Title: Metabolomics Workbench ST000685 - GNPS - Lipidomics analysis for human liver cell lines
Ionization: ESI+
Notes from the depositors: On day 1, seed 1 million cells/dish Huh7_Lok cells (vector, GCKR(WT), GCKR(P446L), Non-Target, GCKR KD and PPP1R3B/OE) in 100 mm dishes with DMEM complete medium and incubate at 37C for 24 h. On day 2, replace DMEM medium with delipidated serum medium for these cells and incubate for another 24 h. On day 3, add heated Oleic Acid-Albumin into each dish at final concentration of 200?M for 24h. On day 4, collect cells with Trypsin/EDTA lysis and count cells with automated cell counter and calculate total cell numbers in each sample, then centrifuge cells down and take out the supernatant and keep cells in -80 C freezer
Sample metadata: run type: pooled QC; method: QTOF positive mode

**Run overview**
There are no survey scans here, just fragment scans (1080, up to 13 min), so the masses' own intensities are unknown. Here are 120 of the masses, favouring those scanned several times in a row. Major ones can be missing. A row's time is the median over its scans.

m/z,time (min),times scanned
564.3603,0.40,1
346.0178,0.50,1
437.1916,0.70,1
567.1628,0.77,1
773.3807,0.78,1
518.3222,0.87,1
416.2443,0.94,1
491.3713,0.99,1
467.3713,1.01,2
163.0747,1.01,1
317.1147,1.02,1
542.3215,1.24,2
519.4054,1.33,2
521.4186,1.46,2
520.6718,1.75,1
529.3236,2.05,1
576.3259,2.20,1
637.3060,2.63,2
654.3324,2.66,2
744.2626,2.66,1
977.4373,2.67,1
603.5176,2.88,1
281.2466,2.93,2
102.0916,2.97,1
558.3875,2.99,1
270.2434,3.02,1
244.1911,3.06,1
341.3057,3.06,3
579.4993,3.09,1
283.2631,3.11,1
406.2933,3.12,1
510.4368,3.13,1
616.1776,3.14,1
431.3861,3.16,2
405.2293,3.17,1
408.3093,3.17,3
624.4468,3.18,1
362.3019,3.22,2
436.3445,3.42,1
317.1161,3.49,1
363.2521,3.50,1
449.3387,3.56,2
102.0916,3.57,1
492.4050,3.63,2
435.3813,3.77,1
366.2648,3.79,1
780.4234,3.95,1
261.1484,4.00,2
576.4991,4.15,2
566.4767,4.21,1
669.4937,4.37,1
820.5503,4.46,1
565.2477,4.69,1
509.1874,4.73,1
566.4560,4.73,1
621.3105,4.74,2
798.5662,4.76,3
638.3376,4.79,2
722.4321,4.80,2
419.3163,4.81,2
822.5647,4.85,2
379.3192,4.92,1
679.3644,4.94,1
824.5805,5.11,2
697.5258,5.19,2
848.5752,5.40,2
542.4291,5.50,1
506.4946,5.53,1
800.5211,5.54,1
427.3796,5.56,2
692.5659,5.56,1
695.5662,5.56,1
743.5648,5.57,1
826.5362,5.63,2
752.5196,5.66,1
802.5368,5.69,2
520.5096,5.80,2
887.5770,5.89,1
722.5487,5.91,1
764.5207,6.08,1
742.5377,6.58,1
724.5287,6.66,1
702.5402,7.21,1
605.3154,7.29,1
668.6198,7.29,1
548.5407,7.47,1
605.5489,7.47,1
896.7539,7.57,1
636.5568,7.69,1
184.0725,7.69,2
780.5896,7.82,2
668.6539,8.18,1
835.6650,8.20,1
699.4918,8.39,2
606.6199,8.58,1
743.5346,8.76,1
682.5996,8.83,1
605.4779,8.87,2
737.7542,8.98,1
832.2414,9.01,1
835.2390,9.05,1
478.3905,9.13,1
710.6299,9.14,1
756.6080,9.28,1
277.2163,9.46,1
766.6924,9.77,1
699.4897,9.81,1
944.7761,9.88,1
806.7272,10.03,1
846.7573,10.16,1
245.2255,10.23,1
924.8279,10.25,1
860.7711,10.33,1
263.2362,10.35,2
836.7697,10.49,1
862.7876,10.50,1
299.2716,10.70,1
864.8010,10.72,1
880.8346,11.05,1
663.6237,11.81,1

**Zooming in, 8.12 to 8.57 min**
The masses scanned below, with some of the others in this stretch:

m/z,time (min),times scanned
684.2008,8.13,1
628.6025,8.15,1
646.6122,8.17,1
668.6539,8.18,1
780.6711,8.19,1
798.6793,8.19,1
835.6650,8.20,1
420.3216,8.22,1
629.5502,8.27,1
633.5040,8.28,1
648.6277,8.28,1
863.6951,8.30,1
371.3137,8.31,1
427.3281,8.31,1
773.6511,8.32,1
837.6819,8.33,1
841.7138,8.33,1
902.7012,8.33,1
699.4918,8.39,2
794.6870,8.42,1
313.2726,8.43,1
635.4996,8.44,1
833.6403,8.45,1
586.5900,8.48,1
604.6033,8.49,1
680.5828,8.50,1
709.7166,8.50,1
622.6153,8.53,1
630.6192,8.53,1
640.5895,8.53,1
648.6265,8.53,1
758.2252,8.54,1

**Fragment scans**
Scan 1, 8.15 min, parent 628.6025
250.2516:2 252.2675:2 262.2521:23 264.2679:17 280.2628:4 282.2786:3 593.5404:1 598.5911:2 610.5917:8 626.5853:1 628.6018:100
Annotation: Ion formula C42H78NO2+; adduct and structure open. Class: Sphingolipids.

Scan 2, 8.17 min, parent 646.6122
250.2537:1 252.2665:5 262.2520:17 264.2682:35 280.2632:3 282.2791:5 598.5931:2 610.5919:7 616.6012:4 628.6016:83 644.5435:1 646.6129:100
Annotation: Assigned product ions: 628.6016 C42H78NO2+, 264.2682 C18H34N+. [M+H]+ of Cer 42:3;O2, C42H79NO3 (rule-based lipid annotation). Only the total of carbons and double bonds is known.

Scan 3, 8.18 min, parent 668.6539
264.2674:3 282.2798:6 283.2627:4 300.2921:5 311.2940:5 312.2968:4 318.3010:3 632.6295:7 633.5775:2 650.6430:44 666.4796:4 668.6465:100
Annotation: C42H86NO4+; most likely C42H85NO4 as [M+H]+. No structure assigned. Class: Sphingolipids.

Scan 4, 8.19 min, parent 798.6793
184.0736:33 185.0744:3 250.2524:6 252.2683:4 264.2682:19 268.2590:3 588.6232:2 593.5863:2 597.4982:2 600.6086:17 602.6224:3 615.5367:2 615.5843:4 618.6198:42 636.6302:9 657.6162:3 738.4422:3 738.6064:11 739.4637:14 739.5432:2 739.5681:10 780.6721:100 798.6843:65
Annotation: No confident formula. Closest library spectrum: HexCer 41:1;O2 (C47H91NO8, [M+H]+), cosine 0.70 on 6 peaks; too weak to name it.

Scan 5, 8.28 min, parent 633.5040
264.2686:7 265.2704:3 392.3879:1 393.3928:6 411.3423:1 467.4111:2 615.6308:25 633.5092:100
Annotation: Ion formula probably C37H70NaO6+. Another ion of the same compound would help confirm this.

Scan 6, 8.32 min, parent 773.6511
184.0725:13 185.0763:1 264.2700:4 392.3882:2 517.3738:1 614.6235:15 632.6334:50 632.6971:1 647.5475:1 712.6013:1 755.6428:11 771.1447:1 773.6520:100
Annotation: Fragment formulas: 632.6334 C42H82NO2+, 614.6235 C42H80NO+. Ion formula C44H90N2O6P+; adduct and structure open. Class: Organic phosphoric acids and derivatives.

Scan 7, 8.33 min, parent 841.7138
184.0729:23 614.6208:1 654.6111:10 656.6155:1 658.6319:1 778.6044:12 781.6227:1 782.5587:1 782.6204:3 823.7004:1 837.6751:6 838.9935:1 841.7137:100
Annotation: sphingomyelin; SM 44:2;O2; C49H97N2O6P; [M+H]+. Only the total of carbons and double bonds is known.

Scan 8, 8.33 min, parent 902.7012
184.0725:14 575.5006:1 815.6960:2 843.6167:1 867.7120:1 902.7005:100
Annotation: Assigned product ions: 575.5006 C37H67O4+, 184.0725 C5H15NO4P+. Tentatively the lipid PC O-46:7 (C54H96NO7P, [M+H]+).

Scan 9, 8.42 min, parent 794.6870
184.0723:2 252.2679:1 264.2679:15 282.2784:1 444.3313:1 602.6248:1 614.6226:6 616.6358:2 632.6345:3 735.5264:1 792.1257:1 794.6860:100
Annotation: C48H92NO7+; most likely C48H93NO8 as [M+H-H2O]+. No structure assigned. Class: Sphingolipids.

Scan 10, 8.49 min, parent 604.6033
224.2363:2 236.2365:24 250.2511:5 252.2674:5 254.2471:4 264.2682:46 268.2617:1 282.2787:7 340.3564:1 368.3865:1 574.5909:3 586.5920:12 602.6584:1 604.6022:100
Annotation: Ion formula C40H78NO2+; adduct and structure open. Class: Sphingolipids.

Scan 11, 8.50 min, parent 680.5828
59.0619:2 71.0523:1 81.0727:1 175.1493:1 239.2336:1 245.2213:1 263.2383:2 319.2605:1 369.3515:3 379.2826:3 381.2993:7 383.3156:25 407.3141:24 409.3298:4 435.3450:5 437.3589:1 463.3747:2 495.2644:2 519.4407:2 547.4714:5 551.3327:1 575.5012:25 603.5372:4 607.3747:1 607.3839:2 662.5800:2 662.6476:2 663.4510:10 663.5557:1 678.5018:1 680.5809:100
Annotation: Assigned ions: 575.5012 C37H67O4+, 407.3141 C25H43O4+, 383.3156 C23H43O4+. Level 3: TG 38:2 | C41H74O6 | [M+NH4]+.

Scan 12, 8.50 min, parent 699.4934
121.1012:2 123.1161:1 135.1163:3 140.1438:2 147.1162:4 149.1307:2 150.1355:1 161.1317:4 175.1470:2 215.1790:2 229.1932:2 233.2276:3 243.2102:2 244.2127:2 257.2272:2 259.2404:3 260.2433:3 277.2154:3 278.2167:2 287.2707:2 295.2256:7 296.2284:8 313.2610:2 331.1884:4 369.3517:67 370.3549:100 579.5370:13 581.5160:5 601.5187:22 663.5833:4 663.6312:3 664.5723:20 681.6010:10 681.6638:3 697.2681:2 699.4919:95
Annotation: Assigned ions: 601.5187 C37H70NaO4+, 581.5160 C36H69O5+, 369.3517 C27H45+, 161.1317 C12H17+. Likely the lipid PA 34:0 (C37H73O8P, [M+Na]+).

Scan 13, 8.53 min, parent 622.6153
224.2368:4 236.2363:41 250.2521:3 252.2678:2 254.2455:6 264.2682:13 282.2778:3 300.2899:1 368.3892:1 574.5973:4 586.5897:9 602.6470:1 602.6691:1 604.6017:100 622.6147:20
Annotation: Mass differences fit H2O to 604.6017. Tentatively the lipid Cer 40:1;O2 (C40H79NO3, [M+H]+).

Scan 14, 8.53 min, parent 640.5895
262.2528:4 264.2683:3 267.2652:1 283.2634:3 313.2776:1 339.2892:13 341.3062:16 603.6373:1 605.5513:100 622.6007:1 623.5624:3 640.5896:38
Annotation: C39H78NO5+; most likely C39H74O5 as [M+NH4]+. No structure assigned. Class: Glycerolipids.

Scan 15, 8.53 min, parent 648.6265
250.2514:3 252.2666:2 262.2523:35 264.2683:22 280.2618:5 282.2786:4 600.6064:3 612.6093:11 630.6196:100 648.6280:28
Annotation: C42H82NO3+; most likely C42H81NO3 as [M+H]+. No structure assigned. Class: Sphingolipids.

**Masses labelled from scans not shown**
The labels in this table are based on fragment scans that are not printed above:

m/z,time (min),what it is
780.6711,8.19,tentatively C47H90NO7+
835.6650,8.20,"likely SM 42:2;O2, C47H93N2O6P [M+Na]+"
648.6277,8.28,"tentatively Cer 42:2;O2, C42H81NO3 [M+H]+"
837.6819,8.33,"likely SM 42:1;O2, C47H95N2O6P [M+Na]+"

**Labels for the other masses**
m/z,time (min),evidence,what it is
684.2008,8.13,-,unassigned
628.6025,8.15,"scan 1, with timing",probably [M+H-H2O]+ of the molecule that gives 646.6122 (Cer 42:3;O2)
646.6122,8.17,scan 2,"Cer 42:3;O2, C42H79NO3 [M+H]+"
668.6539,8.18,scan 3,probably C42H85NO4 [M+H]+
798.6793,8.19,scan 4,unassigned
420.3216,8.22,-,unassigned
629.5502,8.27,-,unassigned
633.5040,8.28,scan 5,tentatively C37H70NaO6+
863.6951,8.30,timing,probably [M+Na]+ of the molecule that gives 841.7138 (SM 44:2;O2)
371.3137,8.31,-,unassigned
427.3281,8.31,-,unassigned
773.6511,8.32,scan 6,C44H90N2O6P+
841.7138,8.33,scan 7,"SM 44:2;O2, C49H97N2O6P [M+H]+"
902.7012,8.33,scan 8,"tentatively PC O-46:7, C54H96NO7P [M+H]+"
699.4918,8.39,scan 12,"likely PA 34:0, C37H73O8P [M+Na]+"
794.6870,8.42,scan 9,probably C48H93NO8 [M+H-H2O]+
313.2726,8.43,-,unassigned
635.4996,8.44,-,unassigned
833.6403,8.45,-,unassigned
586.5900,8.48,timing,probably [M+H-2H2O]+ of the molecule that gives 622.6153 (tentatively Cer 40:1;O2)
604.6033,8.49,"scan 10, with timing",probably [M+H-H2O]+ of the molecule that gives 622.6153 (tentatively Cer 40:1;O2)
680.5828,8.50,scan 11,"TG 38:2, C41H74O6 [M+NH4]+"
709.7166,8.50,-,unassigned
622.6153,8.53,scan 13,"tentatively Cer 40:1;O2, C40H79NO3 [M+H]+"
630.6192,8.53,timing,probably [M+H-H2O]+ of the molecule that gives 648.6265 (C42H81NO3)
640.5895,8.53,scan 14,probably C39H74O5 [M+NH4]+
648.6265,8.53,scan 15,probably C42H81NO3 [M+H]+
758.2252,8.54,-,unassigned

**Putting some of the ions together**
- At 8.17 min, 2 masses probably come from one molecule, Cer 42:3;O2 (C42H79NO3): 646.6122 [M+H]+ and 628.6025 [M+H-H2O]+.
- At 8.33 min, 2 masses probably come from one molecule, SM 44:2;O2 (C49H97N2O6P): 841.7138 [M+H]+ and 863.6951 [M+Na]+.
- At 8.53 min, 3 masses probably come from one molecule, tentatively Cer 40:1;O2 (C40H79NO3): 622.6153 [M+H]+, 604.6033 [M+H-H2O]+ and 586.5900 [M+H-2H2O]+.
- At 8.53 min, 2 masses probably come from one molecule, C42H81NO3: 648.6265 [M+H]+ and 630.6192 [M+H-H2O]+.